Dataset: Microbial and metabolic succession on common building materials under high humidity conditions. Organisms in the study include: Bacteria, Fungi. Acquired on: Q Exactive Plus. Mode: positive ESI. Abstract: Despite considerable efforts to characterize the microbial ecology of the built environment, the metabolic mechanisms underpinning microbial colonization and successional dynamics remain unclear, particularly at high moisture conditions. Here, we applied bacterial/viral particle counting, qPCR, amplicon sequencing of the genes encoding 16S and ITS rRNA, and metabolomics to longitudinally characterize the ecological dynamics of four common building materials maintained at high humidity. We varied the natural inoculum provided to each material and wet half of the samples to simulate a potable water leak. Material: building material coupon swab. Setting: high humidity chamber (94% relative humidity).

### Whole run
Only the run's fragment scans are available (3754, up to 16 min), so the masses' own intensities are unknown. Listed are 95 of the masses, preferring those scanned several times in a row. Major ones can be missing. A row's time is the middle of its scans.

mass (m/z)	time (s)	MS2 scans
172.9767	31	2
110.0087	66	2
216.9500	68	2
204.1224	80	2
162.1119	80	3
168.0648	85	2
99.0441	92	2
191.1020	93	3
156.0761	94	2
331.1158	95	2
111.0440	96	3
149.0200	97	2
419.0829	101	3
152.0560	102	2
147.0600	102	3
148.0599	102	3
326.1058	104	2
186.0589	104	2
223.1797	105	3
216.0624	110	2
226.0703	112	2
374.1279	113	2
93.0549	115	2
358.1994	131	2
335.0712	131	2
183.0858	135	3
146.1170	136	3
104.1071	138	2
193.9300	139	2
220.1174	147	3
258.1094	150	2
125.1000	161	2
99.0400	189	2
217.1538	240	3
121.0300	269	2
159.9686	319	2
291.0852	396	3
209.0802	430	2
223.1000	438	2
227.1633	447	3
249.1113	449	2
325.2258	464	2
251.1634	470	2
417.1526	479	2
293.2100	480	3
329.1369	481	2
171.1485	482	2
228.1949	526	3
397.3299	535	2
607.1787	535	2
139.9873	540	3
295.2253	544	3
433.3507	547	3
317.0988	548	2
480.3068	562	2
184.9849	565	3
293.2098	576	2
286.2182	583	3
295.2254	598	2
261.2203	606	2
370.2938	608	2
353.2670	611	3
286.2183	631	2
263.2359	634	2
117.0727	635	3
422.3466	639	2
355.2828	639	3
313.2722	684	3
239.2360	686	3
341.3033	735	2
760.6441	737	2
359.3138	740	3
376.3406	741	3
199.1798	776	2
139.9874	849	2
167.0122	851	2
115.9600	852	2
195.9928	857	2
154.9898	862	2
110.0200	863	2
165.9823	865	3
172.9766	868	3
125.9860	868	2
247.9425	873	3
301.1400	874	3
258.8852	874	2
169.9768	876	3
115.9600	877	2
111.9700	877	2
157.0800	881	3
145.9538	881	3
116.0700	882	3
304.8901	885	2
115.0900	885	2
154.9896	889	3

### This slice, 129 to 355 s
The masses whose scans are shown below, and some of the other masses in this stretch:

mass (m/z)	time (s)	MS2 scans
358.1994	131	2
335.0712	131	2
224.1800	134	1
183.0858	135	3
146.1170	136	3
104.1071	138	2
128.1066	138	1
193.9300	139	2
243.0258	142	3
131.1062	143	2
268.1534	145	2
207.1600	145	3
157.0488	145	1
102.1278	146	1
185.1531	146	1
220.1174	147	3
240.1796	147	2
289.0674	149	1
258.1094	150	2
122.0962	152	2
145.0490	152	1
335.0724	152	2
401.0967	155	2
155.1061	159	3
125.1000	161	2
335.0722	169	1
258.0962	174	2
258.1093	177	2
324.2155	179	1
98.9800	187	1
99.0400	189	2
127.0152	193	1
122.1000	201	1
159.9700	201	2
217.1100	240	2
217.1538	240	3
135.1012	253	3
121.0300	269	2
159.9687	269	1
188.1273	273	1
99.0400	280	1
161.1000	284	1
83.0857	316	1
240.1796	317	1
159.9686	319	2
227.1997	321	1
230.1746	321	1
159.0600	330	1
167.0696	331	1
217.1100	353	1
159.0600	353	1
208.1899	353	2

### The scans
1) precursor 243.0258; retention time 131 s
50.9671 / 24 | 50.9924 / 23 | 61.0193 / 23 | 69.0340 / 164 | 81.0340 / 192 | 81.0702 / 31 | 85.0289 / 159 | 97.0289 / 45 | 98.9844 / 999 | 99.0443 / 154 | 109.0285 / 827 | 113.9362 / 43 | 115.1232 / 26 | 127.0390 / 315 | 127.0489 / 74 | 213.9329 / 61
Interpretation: The ion is C6H12O8P+.
Peak formulas, by exact mass: 69.0340: C4H5O+; 81.0340: C5H5O+; 85.0289: C4H5O2+; 97.0289: C5H5O2+; 98.9844: H4O4P+; 99.0443: C5H7O2+; 109.0285: C6H5O2+; 127.0390: C6H7O3+

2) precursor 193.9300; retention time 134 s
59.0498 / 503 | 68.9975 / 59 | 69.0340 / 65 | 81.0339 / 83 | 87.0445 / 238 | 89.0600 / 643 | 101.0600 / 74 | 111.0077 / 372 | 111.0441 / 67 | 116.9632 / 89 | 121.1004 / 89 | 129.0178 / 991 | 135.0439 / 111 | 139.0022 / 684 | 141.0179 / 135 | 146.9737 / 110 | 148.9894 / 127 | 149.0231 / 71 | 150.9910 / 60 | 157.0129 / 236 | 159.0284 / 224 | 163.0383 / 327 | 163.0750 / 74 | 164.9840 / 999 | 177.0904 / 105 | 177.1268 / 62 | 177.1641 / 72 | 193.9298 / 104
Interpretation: No annotation.

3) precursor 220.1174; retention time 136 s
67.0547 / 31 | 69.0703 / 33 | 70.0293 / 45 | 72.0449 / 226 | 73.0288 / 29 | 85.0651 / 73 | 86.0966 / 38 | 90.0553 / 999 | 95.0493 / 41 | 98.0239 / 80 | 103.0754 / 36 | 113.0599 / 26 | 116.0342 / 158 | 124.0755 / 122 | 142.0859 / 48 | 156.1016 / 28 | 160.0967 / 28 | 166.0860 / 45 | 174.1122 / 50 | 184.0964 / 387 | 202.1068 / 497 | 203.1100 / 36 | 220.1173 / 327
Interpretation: Putatively pantothenic acid (C9H17NO5, [M+H]+): CC(C)(CO)C(O)C(=O)NCCC(=O)O.
Peak formulas, by exact mass: 67.0547: C5H7+; 69.0703: C5H9+; 70.0293: C3H4NO+; 72.0449: C3H6NO+; 73.0288: C3H5O2+; 85.0651: C5H9O+; 86.0966: C5H12N+; 90.0553: C3H8NO2+; 95.0493: C6H7O+; 98.0239: C4H4NO2+; 103.0754: C5H11O2+; 113.0599: C6H9O2+; 116.0342: C4H6NO3+; 124.0755: C7H10NO+; 142.0859: C7H12NO2+; 156.1016: C8H14NO2+; 160.0967: C7H14NO3+; 166.0860: C9H12NO2+; 174.1122: C8H16NO3+; 184.0964: C9H14NO3+; 202.1068: C9H16NO4+; 220.1173: C9H18NO5+ precursor

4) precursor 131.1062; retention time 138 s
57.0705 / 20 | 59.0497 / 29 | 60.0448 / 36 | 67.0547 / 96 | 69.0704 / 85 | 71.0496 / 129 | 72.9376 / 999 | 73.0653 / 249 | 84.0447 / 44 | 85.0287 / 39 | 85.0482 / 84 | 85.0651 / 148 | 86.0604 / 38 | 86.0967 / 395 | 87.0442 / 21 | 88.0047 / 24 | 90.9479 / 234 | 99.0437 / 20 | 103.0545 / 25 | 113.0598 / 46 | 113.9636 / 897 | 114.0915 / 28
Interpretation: Mass differences fit C2H6O to 85.0651. By mass alone: 86.0967 C5H12N+, 85.0651 C5H9O+, 73.0653 C4H9O+, 71.0496 C4H7O+, 69.0704 C5H9+.

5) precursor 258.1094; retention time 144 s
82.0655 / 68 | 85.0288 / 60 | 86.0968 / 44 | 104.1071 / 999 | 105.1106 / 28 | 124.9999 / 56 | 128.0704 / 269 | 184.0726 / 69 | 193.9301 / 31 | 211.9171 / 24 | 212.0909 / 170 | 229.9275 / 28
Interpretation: The ion is C8H21NO6P+.
Peak formulas, by exact mass: 82.0655: C5H8N+; 85.0288: C4H5O2+; 86.0968: C5H12N+; 104.1071: C5H14NO+; 124.9999: C2H6O4P+; 128.0704: C6H10NO2+; 184.0726: C5H15NO4P+

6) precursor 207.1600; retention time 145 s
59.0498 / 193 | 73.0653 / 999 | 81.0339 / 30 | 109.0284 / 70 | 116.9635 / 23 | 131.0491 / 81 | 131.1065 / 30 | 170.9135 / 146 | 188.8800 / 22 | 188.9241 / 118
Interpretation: By mass alone: 73.0653 C4H9O+, 59.0498 C3H7O+.

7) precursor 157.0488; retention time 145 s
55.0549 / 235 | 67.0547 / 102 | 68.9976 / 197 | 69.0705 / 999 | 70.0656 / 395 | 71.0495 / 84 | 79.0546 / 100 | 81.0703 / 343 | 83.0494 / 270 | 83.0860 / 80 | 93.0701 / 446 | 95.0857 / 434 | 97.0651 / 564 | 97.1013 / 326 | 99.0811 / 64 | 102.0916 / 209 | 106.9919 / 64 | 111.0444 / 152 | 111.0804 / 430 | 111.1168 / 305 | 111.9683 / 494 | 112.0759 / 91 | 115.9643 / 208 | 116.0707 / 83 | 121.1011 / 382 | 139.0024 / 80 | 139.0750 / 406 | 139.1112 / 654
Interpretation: Mass differences fit CH2O2 to 111.0444, C2H2O3 to 83.0494. By mass alone: 111.0444 C6H7O2+, 97.0651 C6H9O+, 83.0494 C5H7O+, 81.0703 C6H9+, 79.0546 C6H7+, 71.0495 C4H7O+, 69.0705 C5H9+, 67.0547 C5H7+, 55.0549 C4H7+.

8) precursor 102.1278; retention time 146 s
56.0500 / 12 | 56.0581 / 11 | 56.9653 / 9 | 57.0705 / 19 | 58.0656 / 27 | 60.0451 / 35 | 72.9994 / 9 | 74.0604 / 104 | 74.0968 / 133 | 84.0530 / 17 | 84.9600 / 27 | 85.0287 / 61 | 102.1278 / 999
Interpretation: Ion C6H16N+, likely [M+H]+ of C6H15N; structure open.

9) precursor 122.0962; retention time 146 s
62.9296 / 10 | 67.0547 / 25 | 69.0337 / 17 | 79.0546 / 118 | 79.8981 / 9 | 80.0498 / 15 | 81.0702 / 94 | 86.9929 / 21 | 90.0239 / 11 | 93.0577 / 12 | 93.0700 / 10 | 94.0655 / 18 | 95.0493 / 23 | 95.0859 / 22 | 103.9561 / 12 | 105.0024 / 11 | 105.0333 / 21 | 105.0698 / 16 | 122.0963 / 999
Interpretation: The ion is C8H12N+.
Peak formulas, by exact mass: 67.0547: C5H7+; 79.0546: C6H7+; 80.0498: C5H6N+; 81.0702: C6H9+; 93.0577: C6H7N+•; 93.0700: C7H9+; 94.0655: C6H8N+; 95.0859: C7H11+; 105.0698: C8H9+; 122.0963: C8H12N+ precursor

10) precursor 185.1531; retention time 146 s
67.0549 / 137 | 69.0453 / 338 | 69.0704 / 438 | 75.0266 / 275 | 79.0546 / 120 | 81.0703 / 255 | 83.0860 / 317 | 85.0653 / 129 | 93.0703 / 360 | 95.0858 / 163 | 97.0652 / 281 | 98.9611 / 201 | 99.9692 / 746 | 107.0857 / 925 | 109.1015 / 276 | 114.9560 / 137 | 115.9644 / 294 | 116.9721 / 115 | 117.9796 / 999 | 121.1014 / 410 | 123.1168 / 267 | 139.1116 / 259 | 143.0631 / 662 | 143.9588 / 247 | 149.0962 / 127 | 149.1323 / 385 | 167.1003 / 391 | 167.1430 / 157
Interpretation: Ion C11H21O2+, likely [M+H]+ of C11H20O2; structure open.
Peak formulas, by exact mass: 67.0549: C5H7+; 69.0704: C5H9+; 79.0546: C6H7+; 81.0703: C6H9+; 83.0860: C6H11+; 85.0653: C5H9O+; 93.0703: C7H9+; 95.0858: C7H11+; 97.0652: C6H9O+; 107.0857: C8H11+; 109.1015: C8H13+; 121.1014: C9H13+; 123.1168: C9H15+; 139.1116: C9H15O+; 149.1323: C11H17+; 167.1430: C11H19O+

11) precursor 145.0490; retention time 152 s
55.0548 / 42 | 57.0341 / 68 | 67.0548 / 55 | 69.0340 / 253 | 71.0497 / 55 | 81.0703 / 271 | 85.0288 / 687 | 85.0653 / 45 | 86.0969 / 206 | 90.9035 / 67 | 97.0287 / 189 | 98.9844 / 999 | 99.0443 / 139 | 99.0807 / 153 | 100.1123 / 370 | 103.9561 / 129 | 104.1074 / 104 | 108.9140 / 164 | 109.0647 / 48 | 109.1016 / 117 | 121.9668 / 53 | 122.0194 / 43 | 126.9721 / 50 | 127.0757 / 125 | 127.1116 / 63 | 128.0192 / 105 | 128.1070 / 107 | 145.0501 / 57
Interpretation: Mass differences fit CH2O2 to 99.0443, C2H4O2 to 85.0288. By mass alone: 99.0443 C5H7O2+, 97.0287 C5H5O2+, 85.0288 C4H5O2+, 71.0497 C4H7O+, 69.0340 C4H5O+, 67.0548 C5H7+, 57.0341 C3H5O+.

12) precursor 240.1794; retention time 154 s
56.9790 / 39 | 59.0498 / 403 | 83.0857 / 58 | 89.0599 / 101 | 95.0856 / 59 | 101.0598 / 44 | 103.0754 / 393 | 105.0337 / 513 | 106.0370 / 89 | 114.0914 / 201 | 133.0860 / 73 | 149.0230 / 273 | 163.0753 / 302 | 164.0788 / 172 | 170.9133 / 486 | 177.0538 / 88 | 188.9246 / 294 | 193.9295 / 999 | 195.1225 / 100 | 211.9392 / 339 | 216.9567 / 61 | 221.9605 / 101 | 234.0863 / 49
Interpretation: The ion is C10H26NO5+. Much of the strong signal is not assigned to this ion.

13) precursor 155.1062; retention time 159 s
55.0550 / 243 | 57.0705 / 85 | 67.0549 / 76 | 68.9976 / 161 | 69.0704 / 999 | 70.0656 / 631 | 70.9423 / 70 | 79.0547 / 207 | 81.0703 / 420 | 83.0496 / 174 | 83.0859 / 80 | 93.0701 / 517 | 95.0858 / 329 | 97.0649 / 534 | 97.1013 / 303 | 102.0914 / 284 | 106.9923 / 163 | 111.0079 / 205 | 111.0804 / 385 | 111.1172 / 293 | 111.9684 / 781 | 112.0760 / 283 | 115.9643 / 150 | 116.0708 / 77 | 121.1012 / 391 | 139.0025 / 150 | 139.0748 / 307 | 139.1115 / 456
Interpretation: Mass differences fit CO2 to 111.1172, C2H4O2 to 95.0858. By mass alone: 121.1012 C9H13+, 112.0760 C6H10NO+, 111.1172 C8H15+, 111.0804 C7H11O+, 97.1013 C7H13+, 97.0649 C6H9O+, 95.0858 C7H11+, 93.0701 C7H9+, 83.0859 C6H11+, 83.0496 C5H7O+, 81.0703 C6H9+, 79.0547 C6H7+, 69.0704 C5H9+, 67.0549 C5H7+, 57.0705 C4H9+, 55.0550 C4H7+.

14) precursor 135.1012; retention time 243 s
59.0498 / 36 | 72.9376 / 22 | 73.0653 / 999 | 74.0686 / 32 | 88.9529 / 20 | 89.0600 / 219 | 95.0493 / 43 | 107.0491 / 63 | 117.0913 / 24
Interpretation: The ion is C6H15O3+. Likely class: Organooxygen compounds.
Peak formulas, by exact mass: 73.0653: C4H9O+; 89.0600: C4H9O2+

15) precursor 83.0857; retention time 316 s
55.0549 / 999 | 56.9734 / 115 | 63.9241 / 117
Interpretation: Ion C6H11+, likely [M+H-H2O]+ of C6H12O; structure open. A better scan would help confirm this.
Peak formulas, by exact mass: 55.0549: C4H7+
Structure candidates for C6H12O [M+H-H2O]+, most likely first: 19% 2-HEXEN-1-OL, CCCC=CCO; 6% Cyclohexanol, OC1CCCCC1; 5% 1-hexen-3-ol, C=CC(O)CCC; 70% not listed

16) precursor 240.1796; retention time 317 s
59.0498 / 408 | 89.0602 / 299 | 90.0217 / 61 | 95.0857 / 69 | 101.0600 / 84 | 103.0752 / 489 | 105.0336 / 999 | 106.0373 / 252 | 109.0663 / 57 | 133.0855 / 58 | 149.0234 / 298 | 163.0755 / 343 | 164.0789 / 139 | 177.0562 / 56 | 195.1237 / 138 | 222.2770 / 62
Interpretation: The ion is C10H26NO5+.

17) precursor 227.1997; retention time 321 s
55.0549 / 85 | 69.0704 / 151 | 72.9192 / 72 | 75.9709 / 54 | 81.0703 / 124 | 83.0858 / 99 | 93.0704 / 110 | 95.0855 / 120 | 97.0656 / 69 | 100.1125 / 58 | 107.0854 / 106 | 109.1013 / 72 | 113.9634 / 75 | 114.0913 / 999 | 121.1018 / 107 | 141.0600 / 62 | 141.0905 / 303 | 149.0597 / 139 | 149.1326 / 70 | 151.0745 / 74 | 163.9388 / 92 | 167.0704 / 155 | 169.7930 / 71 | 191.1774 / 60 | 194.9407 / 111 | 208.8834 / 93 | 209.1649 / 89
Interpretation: Ion C14H27O2+, likely [M+H]+ of C14H26O2; structure open.

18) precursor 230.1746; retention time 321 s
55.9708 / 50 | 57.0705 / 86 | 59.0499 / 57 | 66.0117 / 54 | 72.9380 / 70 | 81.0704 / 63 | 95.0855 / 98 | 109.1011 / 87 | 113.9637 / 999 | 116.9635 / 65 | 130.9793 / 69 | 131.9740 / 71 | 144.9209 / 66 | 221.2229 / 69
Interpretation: Ion formula probably C12H24NO3+. Much of the strong signal is not assigned to this ion.

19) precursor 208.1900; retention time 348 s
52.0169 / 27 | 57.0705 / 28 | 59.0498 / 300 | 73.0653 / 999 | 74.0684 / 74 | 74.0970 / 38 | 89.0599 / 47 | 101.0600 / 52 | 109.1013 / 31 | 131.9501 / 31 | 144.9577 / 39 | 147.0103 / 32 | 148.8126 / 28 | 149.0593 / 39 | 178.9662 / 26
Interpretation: Ion C10H26NO3+, likely [M+NH4]+ of C10H22O3; structure open.
Peak formulas, by exact mass: 59.0498: C3H7O+; 73.0653: C4H9O+; 89.0599: C4H9O2+; 101.0600: C5H9O2+

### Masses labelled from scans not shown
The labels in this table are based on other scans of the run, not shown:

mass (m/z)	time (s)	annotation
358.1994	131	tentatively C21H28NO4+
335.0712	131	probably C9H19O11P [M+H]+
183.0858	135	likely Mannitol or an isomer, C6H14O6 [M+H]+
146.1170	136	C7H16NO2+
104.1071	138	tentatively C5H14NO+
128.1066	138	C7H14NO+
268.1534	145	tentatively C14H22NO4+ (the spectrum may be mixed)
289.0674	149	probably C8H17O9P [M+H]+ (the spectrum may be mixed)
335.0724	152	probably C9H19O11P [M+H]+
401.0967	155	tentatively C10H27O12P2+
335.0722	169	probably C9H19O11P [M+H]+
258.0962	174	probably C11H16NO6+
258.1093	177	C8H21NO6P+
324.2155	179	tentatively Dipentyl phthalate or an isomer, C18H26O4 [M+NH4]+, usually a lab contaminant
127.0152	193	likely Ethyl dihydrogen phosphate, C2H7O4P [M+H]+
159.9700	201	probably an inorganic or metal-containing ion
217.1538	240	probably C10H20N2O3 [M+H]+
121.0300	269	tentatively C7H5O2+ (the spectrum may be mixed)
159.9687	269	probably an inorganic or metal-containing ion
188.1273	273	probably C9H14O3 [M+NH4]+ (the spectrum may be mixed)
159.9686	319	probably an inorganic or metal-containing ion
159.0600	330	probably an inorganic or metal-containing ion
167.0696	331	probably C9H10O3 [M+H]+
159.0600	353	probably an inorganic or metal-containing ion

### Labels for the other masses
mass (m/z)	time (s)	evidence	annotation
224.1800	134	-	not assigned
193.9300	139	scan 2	not assigned
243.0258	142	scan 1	C6H12O8P+
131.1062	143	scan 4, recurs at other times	not assigned (perhaps background, or a peak's tail)
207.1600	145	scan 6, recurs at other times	not assigned (perhaps background, or a peak's tail)
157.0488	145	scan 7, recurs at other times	not assigned (perhaps background, or a peak's tail)
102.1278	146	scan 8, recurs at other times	probably C6H15N [M+H]+ (perhaps background, or a peak's tail)
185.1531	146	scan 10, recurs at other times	probably C11H20O2 [M+H]+ (perhaps background, or a peak's tail)
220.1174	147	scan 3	putatively pantothenic acid, C9H17NO5 [M+H]+
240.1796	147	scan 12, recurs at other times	probably C10H26NO5+ (the spectrum may be mixed) (perhaps background, or a peak's tail)
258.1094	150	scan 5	C8H21NO6P+
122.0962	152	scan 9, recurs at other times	C8H12N+ (perhaps background, or a peak's tail)
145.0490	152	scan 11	not assigned
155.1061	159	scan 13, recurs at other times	not assigned (perhaps background, or a peak's tail)
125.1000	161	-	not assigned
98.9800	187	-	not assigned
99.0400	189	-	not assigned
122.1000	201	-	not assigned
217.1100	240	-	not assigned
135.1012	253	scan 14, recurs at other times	C6H15O3+ (perhaps background, or a peak's tail)
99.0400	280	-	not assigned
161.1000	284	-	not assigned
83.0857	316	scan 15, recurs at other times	probably C6H12O [M+H-H2O]+ (perhaps background, or a peak's tail)
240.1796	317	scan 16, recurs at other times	probably C10H26NO5+ (perhaps background, or a peak's tail)
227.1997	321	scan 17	probably C14H26O2 [M+H]+
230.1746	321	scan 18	tentatively C12H24NO3+ (the spectrum may be mixed)
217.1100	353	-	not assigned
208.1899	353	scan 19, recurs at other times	probably C10H22O3 [M+NH4]+ (perhaps background, or a peak's tail)